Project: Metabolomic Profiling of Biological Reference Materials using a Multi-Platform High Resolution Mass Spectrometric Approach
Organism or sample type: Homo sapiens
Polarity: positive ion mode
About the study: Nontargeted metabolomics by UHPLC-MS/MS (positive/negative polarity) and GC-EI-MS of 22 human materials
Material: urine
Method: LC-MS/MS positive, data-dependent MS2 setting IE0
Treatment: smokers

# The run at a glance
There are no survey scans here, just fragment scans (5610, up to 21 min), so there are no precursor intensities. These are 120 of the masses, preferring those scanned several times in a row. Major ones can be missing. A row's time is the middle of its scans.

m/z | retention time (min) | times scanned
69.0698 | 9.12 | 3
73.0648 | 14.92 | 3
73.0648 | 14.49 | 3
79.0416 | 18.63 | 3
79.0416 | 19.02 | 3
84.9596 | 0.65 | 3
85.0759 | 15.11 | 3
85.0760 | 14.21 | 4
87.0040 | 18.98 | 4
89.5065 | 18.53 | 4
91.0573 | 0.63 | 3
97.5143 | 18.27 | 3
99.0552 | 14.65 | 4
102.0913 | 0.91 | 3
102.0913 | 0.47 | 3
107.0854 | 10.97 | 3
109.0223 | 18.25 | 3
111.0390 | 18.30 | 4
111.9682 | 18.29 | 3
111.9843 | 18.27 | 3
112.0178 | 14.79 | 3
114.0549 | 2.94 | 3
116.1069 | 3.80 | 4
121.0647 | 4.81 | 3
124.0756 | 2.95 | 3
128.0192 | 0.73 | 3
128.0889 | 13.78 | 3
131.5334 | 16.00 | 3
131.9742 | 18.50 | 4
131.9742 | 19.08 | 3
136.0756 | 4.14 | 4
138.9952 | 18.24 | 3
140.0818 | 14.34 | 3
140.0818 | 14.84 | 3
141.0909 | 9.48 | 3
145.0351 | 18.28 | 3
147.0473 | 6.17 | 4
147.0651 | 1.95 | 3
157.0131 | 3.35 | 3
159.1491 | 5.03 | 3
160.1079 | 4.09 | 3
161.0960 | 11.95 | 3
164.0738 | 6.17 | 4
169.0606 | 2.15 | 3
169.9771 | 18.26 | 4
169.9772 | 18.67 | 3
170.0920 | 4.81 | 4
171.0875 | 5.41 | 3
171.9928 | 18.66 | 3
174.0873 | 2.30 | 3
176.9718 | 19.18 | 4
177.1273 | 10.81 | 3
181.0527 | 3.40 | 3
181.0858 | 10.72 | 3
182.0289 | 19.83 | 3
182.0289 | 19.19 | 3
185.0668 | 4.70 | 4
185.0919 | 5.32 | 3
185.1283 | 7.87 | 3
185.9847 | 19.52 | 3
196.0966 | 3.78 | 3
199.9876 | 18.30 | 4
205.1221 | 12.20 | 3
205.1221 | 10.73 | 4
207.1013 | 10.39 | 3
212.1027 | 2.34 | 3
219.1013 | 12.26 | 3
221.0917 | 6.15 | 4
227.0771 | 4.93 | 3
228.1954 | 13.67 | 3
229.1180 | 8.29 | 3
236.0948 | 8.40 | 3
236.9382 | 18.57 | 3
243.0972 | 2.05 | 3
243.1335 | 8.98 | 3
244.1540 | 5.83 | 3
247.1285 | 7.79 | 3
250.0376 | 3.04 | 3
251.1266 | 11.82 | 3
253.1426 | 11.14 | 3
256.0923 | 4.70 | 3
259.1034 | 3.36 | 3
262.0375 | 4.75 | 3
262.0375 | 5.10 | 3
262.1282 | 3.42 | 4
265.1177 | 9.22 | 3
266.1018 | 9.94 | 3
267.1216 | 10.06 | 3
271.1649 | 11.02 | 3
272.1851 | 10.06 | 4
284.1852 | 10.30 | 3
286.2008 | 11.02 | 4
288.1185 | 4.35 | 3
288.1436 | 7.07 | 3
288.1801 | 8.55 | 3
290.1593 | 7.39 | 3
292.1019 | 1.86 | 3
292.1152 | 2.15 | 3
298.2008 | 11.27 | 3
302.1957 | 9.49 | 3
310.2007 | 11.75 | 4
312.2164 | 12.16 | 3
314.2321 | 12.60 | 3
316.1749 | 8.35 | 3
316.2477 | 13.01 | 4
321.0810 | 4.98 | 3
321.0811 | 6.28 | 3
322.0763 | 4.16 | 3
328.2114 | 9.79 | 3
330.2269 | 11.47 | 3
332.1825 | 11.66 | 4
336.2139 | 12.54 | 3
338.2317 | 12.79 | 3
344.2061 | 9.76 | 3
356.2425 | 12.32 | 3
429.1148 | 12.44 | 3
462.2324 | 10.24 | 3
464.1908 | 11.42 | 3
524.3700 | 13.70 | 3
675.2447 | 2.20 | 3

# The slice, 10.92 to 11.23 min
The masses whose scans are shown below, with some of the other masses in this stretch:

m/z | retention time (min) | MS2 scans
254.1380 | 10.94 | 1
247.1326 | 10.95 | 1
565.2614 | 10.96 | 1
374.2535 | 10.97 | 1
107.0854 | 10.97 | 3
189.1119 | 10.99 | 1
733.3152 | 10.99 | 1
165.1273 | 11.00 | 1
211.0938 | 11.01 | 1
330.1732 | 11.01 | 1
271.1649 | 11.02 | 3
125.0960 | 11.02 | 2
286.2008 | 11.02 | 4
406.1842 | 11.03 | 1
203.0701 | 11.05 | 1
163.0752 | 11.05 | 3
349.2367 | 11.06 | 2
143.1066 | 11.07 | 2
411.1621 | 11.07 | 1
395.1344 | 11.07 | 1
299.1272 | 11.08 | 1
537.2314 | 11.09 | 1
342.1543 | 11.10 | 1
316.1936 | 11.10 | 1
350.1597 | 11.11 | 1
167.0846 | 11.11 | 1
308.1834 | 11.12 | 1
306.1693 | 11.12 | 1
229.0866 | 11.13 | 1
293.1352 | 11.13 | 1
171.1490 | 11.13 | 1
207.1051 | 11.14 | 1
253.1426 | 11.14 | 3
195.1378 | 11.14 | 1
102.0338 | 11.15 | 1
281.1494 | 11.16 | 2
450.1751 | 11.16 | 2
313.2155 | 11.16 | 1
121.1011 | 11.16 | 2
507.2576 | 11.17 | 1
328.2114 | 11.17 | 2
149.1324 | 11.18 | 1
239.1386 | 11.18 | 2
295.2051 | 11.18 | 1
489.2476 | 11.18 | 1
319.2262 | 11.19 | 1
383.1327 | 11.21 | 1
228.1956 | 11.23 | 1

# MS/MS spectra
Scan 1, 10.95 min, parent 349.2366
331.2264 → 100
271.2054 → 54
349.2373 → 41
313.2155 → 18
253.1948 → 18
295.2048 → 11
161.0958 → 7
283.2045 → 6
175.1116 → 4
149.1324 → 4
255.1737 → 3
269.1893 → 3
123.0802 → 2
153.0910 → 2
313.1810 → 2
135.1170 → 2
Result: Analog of hydroxyprogesterone (CC(=O)C1(O)CCC2C3CCC4=CC(=O)CCC4(C)C3CCC21C); mass difference +18.0106, +H2O. That gives C21H33O4+. The formula is firmer than the structure.
Fragment ions: 123.0802 = C8H11O+ | 175.1116 = C12H15O+ loss of C9H18O3 | 253.1948 = C19H25+ | 255.1737 = C18H23O+ | 269.1893 = C19H25O+ | 271.2054 = C19H27O+ loss of C2H6O3 | 295.2048 = C21H27O+ loss of 3 H2O | 313.2155 = C21H29O2+ loss of 2 H2O | 331.2264 = C21H31O3+ loss of H2O | 349.2373 = C21H33O4+ precursor

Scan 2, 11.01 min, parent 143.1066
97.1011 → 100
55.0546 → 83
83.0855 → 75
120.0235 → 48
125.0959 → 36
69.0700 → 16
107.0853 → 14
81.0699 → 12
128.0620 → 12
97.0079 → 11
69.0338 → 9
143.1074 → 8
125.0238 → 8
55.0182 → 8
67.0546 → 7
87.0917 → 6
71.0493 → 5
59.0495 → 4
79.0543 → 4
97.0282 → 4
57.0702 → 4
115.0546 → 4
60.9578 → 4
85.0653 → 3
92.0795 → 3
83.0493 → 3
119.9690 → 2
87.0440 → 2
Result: Ion C8H15O2+, likely [M+H]+ of C8H14O2; structure open.
Fragment ions: 55.0182 = C3H3O+ loss of C5H12O | 55.0546 = C4H7+ loss of C4H8O2 | 59.0495 = C3H7O+ loss of C5H8O | 67.0546 = C5H7+ loss of C3H8O2 | 69.0338 = C4H5O+ loss of C4H10O | 69.0700 = C5H9+ loss of C3H6O2 | 71.0493 = C4H7O+ loss of C4H8O | 79.0543 = C6H7+ | 81.0699 = C6H9+ loss of C2H6O2 | 83.0855 = C6H11+ loss of C2H4O2 | 97.1011 = C7H13+ loss of CH2O2 | 107.0853 = C8H11+ loss of 2 H2O | 125.0959 = C8H13O+ loss of H2O | 143.1074 = C8H15O2+ precursor
Possible structures for C8H14O2 [M+H]+ (probability): CCCC1CCCC(=O)O1 0.07 | gamma-Octanolactone, CCCCC1CCC(=O)O1 0.04 | none of these 0.89

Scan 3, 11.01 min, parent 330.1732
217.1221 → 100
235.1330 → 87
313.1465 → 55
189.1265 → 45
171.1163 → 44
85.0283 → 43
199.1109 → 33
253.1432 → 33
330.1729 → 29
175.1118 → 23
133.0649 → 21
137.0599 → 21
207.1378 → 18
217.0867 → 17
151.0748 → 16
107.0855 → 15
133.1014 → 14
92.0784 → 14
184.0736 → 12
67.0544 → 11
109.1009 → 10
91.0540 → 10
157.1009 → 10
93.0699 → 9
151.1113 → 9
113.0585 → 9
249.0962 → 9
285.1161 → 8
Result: Ion formula probably C16H28NO4S+.
Fragment ions: 67.0544 = C5H7+ | 85.0283 = C4H5O2+ | 91.0540 = C7H7+ | 93.0699 = C7H9+ | 107.0855 = C8H11+ | 109.1009 = C8H13+ | 133.0649 = C9H9O+ | 133.1014 = C10H13+ loss of C6H15NO4S | 137.0599 = C8H9O2+ loss of C8H19NO2S | 151.0748 = C9H11O2+ loss of C7H17NO2S | 151.1113 = C10H15O+ loss of C6H13NO3S | 157.1009 = C12H13+ | 171.1163 = C13H15+ | 175.1118 = C12H15O+ | 189.1265 = C13H17O+ | 199.1109 = C14H15O+ | 207.1378 = C13H19O2+ loss of C3H9NO2S | 217.1221 = C14H17O2+ | 235.1330 = C14H19O3+ | 253.1432 = C14H21O4+ loss of C2H7NS | 285.1161 = C14H21O4S+ loss of C2H7N | 313.1465 = C16H25O4S+ loss of NH3 | 330.1729 = C16H28NO4S+ precursor

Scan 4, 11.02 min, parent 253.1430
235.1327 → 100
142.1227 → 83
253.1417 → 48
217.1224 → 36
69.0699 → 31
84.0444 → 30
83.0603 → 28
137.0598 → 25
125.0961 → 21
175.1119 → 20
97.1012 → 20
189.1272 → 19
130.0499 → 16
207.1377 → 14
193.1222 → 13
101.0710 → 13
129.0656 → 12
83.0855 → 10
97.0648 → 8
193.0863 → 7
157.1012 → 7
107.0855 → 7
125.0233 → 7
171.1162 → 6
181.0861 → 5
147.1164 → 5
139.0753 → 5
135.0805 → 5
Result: Composition C14H21O4+; not identified further.
Fragment ions: 69.0699 = C5H9+ loss of C9H12O4 | 83.0855 = C6H11+ loss of C8H10O4 | 97.0648 = C6H9O+ loss of C8H12O3 | 97.1012 = C7H13+ loss of C7H8O4 | 107.0855 = C8H11+ loss of C6H10O4 | 125.0233 = C6H5O3+ loss of C8H16O | 125.0961 = C8H13O+ loss of C6H8O3 | 135.0805 = C9H11O+ loss of C5H10O3 | 137.0598 = C8H9O2+ loss of C6H12O2 | 139.0753 = C8H11O2+ loss of C6H10O2 | 147.1164 = C11H15+ loss of C3H6O4 | 157.1012 = C12H13+ | 171.1162 = C13H15+ | 175.1119 = C12H15O+ loss of C2H6O3 | 181.0861 = C10H13O3+ loss of C4H8O | 189.1272 = C13H17O+ loss of CH2O2 + H2O | 193.0863 = C11H13O3+ loss of C3H8O | 193.1222 = C12H17O2+ loss of C2H4O2 | 207.1377 = C13H19O2+ loss of CH2O2 | 217.1224 = C14H17O2+ loss of 2 H2O | 235.1327 = C14H19O3+ loss of H2O | 253.1417 = C14H21O4+ precursor
Possible structures for C14H20O4 [M+H]+ (probability): CC1CCCCC2C(=O)C=CC(O)C2CC(=O)O1 0.14 | none of these 0.86

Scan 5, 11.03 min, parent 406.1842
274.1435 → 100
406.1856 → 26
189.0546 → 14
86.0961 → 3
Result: Ion C21H28NO7+, likely [M+H]+ of C21H27NO7; structure open.
Fragment ions: 189.0546 = C11H9O3+ | 274.1435 = C16H20NO3+ loss of C5H8O4 | 406.1856 = C21H28NO7+ precursor
Possible structures for C21H27NO7 [M+H]+ (probability): O=C(C=CC=Cc1ccc(OC2OCC(O)C(O)C2O)c(O)c1)N1CCCCC1 (in silico) 0.09 | O=C(C=CC=Cc1ccc(O)c(OC2OCC(O)C(O)C2O)c1)N1CCCCC1 (in silico) 0.08 | none of these 0.83

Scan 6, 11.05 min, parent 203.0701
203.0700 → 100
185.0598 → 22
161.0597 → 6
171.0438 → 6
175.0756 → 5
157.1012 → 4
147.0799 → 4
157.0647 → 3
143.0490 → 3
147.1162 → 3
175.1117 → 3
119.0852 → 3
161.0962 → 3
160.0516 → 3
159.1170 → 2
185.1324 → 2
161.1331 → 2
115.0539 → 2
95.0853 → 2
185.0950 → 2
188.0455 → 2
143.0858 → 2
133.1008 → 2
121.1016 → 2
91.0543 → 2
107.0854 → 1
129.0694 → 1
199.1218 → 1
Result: Composition C12H11O3+; not identified further.
Fragment ions: 91.0543 = C7H7+ loss of C5H4O3 | 115.0539 = C9H7+ loss of C3H4O3 | 119.0852 = C9H11+ loss of C3O3 | 129.0694 = C10H9+ loss of C2H2O3 | 143.0490 = C10H7O+ loss of C2H4O2 | 147.0799 = C10H11O+ loss of C2O2 | 157.0647 = C11H9O+ loss of CH2O2 | 160.0516 = C10H8O2+• | 161.0597 = C10H9O2+ loss of C2H2O | 171.0438 = C11H7O2+ loss of CH4O | 175.0756 = C11H11O2+ loss of CO | 185.0598 = C12H9O2+ loss of H2O | 203.0700 = C12H11O3+ precursor

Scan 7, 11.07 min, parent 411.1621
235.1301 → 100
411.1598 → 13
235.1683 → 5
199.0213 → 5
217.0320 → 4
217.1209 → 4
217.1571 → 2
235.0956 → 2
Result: Ion C18H28NaO9+, likely [M+Na]+ of C18H28O9; structure open.
Fragment ions: 199.0213 = C6H8NaO6+ | 217.0320 = C6H10NaO7+ loss of C12H18O2 | 235.1301 = C12H20NaO3+ loss of C6H8O6 | 235.1683 = C15H23O2+ loss of C3H5NaO7 | 411.1598 = C18H28NaO9+ precursor

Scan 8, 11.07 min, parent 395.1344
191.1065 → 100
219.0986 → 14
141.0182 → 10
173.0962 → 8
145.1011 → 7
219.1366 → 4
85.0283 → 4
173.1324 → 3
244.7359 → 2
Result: Composition C19H23O9+; not identified further.
Fragment ions: 141.0182 = C6H5O4+ | 145.1011 = C11H13+ | 173.0962 = C12H13O+ | 191.1065 = C12H15O2+
Possible structures for C19H24O10 [M+H-H2O]+ (probability): CC(Cc1ccc(C(C)C(=O)OC2OC(C(=O)O)C(O)C(O)C2O)cc1)C(=O)O 0.30 | none of these 0.70

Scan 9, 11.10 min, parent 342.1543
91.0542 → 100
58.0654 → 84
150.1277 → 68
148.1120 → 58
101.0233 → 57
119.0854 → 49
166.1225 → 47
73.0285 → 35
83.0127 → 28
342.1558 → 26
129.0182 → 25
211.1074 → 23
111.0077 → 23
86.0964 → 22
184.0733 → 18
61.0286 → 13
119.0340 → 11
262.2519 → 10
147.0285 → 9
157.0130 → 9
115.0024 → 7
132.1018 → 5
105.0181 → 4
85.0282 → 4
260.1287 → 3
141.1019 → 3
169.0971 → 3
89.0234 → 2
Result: Mass differences fit C6H8O6 to 166.1225. Candidate ion formulas, none certain: C16H24NO7+, score 0.88. Assuming C16H24NO7+: assigned ions: 166.1225 C10H16NO+, 157.0130 C6H5O5+, 150.1277 C10H16N+, 147.0285 C5H7O5+, 129.0182 C5H5O4+, 119.0854 C9H11+, 119.0340 C4H7O4+, 115.0024 C4H3O4+, 111.0077 C5H3O3+, 101.0233 C4H5O3+, 91.0542 C7H7+, 83.0127 C4H3O2+, 73.0285 C3H5O2+, 61.0286 C2H5O2+.

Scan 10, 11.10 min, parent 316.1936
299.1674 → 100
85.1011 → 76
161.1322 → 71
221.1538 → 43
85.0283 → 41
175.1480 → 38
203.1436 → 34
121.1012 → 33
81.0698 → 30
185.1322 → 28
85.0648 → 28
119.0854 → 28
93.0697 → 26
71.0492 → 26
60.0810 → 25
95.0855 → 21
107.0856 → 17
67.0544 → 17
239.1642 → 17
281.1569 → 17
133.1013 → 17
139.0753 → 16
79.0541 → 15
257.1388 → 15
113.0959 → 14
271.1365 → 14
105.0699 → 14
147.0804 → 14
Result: Ion formula probably C16H30NO3S+.
Fragment ions: 67.0544 = C5H7+ | 71.0492 = C4H7O+ | 79.0541 = C6H7+ | 81.0698 = C6H9+ | 85.0283 = C4H5O2+ | 85.0648 = C5H9O+ | 85.1011 = C6H13+ | 93.0697 = C7H9+ | 95.0855 = C7H11+ | 105.0699 = C8H9+ | 107.0856 = C8H11+ | 113.0959 = C7H13O+ | 119.0854 = C9H11+ | 121.1012 = C9H13+ loss of C7H17NO3S | 133.1013 = C10H13+ | 139.0753 = C8H11O2+ loss of C8H19NOS | 147.0804 = C10H11O+ | 161.1322 = C12H17+ | 175.1480 = C13H19+ | 185.1322 = C14H17+ | 203.1436 = C14H19O+ | 221.1538 = C14H21O2+ | 239.1642 = C14H23O3+ loss of C2H7NS | 271.1365 = C14H23O3S+ loss of C2H7N | 281.1569 = C16H25O2S+ loss of H2O + NH3 | 299.1674 = C16H27O3S+ loss of NH3

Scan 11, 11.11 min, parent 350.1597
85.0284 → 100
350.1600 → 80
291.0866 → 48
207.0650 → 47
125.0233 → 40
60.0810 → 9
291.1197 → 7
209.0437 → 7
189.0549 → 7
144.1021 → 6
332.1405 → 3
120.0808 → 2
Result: Composition C18H24NO6+; not identified further.
Fragment ions: 60.0810 = C3H10N+ | 85.0284 = C4H5O2+ | 125.0233 = C6H5O3+ | 144.1021 = C7H14NO2+ | 189.0549 = C11H9O3+ loss of C7H15NO3 | 207.0650 = C11H11O4+ loss of C7H13NO2 | 209.0437 = C10H9O5+ loss of C8H15NO | 291.0866 = C15H15O6+ loss of C3H9N | 350.1600 = C18H24NO6+ precursor

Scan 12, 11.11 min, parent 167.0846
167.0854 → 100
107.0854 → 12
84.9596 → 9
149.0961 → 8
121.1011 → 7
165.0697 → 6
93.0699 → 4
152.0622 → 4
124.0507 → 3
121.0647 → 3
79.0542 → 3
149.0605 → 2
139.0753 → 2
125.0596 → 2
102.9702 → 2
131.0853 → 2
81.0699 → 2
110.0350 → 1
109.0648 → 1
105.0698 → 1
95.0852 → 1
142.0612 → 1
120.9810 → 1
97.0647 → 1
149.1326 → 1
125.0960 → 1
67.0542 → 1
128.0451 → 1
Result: Ion formula probably C13H11+.

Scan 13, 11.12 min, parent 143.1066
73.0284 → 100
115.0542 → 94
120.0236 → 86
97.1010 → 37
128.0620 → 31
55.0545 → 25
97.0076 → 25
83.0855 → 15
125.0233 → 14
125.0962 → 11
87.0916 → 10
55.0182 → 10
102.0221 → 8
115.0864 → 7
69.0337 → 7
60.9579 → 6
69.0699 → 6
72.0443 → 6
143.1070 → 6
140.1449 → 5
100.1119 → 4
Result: Composition C8H15O2+; not identified further. Possibly formed in the source.

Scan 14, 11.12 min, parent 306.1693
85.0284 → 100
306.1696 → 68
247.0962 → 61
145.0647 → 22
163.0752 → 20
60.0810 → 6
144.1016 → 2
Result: Composition C17H24NO4+; not identified further.
Fragment ions: 60.0810 = C3H10N+ | 85.0284 = C4H5O2+ | 145.0647 = C10H9O+ loss of C7H15NO3 | 163.0752 = C10H11O2+ loss of C7H13NO2 | 247.0962 = C14H15O4+ loss of C3H9N | 306.1696 = C17H24NO4+ precursor

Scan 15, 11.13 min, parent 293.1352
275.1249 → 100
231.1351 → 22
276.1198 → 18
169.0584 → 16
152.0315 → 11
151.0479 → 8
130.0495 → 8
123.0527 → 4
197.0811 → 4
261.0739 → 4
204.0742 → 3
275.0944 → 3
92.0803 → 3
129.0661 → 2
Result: Mass differences fit H2O to 275.1249. Small ions: 130.0495 C5H8NO3+.

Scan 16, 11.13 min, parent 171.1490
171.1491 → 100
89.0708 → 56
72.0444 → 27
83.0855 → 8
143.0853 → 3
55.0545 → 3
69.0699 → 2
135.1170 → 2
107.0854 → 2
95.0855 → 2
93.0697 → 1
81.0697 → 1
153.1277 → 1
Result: Ion C9H19N2O+, likely [M+H]+ of C9H18N2O; structure open.
Fragment ions: 55.0545 = C4H7+ loss of C5H12N2O | 72.0444 = C3H6NO+ loss of C6H13N | 83.0855 = C6H11+ loss of C3H8N2O | 89.0708 = C3H9N2O+ loss of C6H10 | 171.1491 = C9H19N2O+ precursor
Possible structures for C9H18N2O [M+H]+ (probability): 3-Cyclohexyl-1,1-dimethylurea, CN(C)C(=O)NC1CCCCC1 0.37 | none of these 0.63

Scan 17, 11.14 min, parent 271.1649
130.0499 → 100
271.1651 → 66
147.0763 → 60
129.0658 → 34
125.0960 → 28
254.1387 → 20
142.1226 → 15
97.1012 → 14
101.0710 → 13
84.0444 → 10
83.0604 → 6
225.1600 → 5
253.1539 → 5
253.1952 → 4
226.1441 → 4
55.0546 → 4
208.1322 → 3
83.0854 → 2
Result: Composition C13H23N2O4+; not identified further. Likely class: Carboxylic acids and derivatives.
Fragment ions: 83.0604 = C4H7N2+ loss of C9H16O4 | 84.0444 = C4H6NO+ loss of C9H17NO3 | 97.1012 = C7H13+ loss of C6H10N2O4 | 101.0710 = C4H9N2O+ loss of C9H14O3 | 125.0960 = C8H13O+ loss of C5H10N2O3 | 129.0658 = C5H9N2O2+ loss of C8H14O2 | 130.0499 = C5H8NO3+ loss of C8H15NO | 142.1226 = C8H16NO+ loss of C5H7NO3 | 147.0763 = C5H11N2O3+ loss of C8H12O | 225.1600 = C12H21N2O2+ loss of CH2O2 | 253.1539 = C13H21N2O3+ loss of H2O | 254.1387 = C13H20NO4+ loss of NH3 | 271.1651 = C13H23N2O4+ precursor

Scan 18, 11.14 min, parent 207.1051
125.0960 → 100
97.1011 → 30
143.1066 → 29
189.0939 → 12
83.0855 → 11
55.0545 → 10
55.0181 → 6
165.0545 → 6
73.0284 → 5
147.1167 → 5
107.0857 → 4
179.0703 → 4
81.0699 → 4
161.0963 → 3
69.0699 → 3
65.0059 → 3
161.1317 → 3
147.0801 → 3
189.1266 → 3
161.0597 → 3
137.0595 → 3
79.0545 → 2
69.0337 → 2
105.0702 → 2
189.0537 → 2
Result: Ion C9H19O3S+, likely [M+H]+ of C9H18O3S; structure open.
Fragment ions: 55.0181 = C3H3O+ | 55.0545 = C4H7+ loss of C5H12O3S | 73.0284 = C3H5O2+ loss of C6H14OS | 83.0855 = C6H11+ loss of C3H8O3S | 97.1011 = C7H13+ loss of C2H6O3S | 107.0857 = C8H11+ | 125.0960 = C8H13O+ | 143.1066 = C8H15O2+ loss of CH4OS | 189.0939 = C9H17O2S+ loss of H2O
Possible structures for C9H18O3S [M+H]+ (probability): C[S+]([O-])CCCCCCCC(=O)O (in silico) 0.12 | none of these 0.88

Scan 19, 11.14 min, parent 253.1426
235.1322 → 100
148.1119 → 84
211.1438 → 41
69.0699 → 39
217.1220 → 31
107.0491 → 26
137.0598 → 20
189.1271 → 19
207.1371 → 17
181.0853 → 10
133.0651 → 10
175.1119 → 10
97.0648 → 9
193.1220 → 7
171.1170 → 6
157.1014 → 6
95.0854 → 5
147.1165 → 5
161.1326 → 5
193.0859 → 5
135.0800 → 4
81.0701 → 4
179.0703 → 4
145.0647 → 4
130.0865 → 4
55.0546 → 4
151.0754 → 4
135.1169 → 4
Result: Ion formula probably C14H21O4+.
Fragment ions: 69.0699 = C5H9+ loss of C9H12O4 | 81.0701 = C6H9+ loss of C8H12O4 | 95.0854 = C7H11+ loss of C7H10O4 | 97.0648 = C6H9O+ loss of C8H12O3 | 107.0491 = C7H7O+ loss of C7H14O3 | 133.0651 = C9H9O+ loss of C5H12O3 | 135.0800 = C9H11O+ loss of C5H10O3 | 137.0598 = C8H9O2+ loss of C6H12O2 | 147.1165 = C11H15+ loss of C3H6O4 | 157.1014 = C12H13+ | 161.1326 = C12H17+ loss of C2H4O4 | 171.1170 = C13H15+ | 175.1119 = C12H15O+ loss of C2H6O3 | 179.0703 = C10H11O3+ loss of C4H10O | 181.0853 = C10H13O3+ loss of C4H8O | 189.1271 = C13H17O+ loss of CH2O2 + H2O | 193.0859 = C11H13O3+ loss of C3H8O | 193.1220 = C12H17O2+ loss of C2H4O2 | 207.1371 = C13H19O2+ loss of CH2O2 | 217.1220 = C14H17O2+ loss of 2 H2O | 235.1322 = C14H19O3+ loss of H2O

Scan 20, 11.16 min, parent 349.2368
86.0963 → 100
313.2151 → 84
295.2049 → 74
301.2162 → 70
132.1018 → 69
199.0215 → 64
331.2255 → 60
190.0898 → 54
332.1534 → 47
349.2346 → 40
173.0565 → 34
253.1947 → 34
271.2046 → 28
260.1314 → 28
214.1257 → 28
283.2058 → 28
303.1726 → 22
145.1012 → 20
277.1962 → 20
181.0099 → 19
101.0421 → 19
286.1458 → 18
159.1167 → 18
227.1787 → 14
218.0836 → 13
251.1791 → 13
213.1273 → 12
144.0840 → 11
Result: Mass differences fit H2O to 331.2255, 2 H2O to 313.2151, 3 H2O to 295.2049. Small ions: 159.1167 C12H15+, 145.1012 C11H13+, 132.1018 C6H14NO2+, 86.0963 C5H12N+. Often a marker: 86.0963 (leucine or isoleucine immonium); isomers are possible.

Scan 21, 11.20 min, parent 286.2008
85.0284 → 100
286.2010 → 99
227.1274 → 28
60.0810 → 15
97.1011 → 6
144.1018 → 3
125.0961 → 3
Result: Composition C15H28NO4+; not identified further. Likely class: Fatty Acyls.
Fragment ions: 60.0810 = C3H10N+ | 85.0284 = C4H5O2+ | 97.1011 = C7H13+ loss of C8H15NO4 | 227.1274 = C12H19O4+ loss of C3H9N | 286.2010 = C15H28NO4+ precursor

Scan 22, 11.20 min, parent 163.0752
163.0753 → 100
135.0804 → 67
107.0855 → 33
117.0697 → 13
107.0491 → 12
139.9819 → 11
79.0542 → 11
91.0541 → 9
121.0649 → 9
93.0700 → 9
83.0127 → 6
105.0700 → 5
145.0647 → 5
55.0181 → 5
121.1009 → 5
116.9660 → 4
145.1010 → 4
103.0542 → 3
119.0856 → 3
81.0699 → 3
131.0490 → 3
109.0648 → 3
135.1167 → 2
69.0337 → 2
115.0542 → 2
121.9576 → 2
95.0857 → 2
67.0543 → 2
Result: Composition C10H11O2+; not identified further.
Fragment ions: 55.0181 = C3H3O+ loss of C7H8O | 79.0542 = C6H7+ loss of C4H4O2 | 81.0699 = C6H9+ loss of C4H2O2 | 83.0127 = C4H3O2+ loss of C6H8 | 91.0541 = C7H7+ loss of C3H4O2 | 93.0700 = C7H9+ loss of C3H2O2 | 103.0542 = C8H7+ loss of C2H4O2 | 105.0700 = C8H9+ loss of C2H2O2 | 107.0491 = C7H7O+ loss of C3H4O | 107.0855 = C8H11+ loss of C2O2 | 117.0697 = C9H9+ loss of CH2O2 | 119.0856 = C9H11+ loss of CO2 | 121.0649 = C8H9O+ loss of C2H2O | 135.0804 = C9H11O+ loss of CO | 145.0647 = C10H9O+ loss of H2O | 163.0753 = C10H11O2+ precursor

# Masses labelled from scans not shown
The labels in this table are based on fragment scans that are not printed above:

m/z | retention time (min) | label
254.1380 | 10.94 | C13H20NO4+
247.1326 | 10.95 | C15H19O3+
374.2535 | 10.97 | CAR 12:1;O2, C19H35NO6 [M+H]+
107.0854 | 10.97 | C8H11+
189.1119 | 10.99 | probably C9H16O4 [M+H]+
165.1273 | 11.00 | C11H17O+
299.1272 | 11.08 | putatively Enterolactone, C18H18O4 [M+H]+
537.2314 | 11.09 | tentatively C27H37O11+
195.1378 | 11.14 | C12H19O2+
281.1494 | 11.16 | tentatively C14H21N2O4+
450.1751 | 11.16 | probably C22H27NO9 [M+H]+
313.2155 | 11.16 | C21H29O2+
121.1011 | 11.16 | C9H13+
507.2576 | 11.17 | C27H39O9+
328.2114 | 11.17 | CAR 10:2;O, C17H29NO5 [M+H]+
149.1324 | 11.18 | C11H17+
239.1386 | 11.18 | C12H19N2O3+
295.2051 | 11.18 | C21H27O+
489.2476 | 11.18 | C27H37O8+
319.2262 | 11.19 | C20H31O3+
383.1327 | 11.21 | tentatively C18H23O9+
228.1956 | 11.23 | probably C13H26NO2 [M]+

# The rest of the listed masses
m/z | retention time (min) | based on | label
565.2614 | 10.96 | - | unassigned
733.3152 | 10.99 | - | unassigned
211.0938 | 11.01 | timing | probably [M+Na]+ of the molecule that gives 189.1119 (C9H16O4)
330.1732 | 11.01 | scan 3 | tentatively C16H28NO4S+
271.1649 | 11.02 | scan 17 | C13H23N2O4+
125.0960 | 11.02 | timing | probably [M+H-H2O]+ of the molecule that gives 143.1066 (C8H14O2)
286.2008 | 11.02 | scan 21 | C15H28NO4+
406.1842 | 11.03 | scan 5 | probably C21H27NO7 [M+H]+
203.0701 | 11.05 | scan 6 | C12H11O3+
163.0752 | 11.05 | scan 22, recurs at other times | C10H11O2+ (perhaps background, or a peak's tail)
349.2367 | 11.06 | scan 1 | C21H33O4+
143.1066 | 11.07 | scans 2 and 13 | probably C8H14O2 [M+H]+
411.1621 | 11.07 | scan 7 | probably C18H28O9 [M+Na]+
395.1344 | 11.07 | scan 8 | C19H23O9+
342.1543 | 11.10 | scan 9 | unassigned
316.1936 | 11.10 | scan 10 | tentatively C16H30NO3S+
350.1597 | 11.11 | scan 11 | C18H24NO6+
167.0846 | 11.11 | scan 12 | tentatively C13H11+
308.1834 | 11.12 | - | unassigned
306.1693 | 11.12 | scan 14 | C17H24NO4+
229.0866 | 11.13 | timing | probably [M+Na]+ of the molecule that gives 207.1051 (C9H18O3S)
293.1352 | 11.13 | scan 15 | unassigned
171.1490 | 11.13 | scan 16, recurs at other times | probably C9H18N2O [M+H]+ (perhaps background, or a peak's tail)
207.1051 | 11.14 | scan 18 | probably C9H18O3S [M+H]+
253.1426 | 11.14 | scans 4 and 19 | C14H21O4+
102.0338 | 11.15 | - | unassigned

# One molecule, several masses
- At 10.99 min, 2 masses probably come from one molecule, C9H16O4: 189.1119 [M+H]+ and 211.0938 [M+Na]+.
- At 11.07 min, 2 masses probably come from one molecule, C8H14O2: 143.1066 [M+H]+ and 125.0960 [M+H-H2O]+.
- At 11.14 min, 2 masses probably come from one molecule, C9H18O3S: 207.1051 [M+H]+ and 229.0866 [M+Na]+.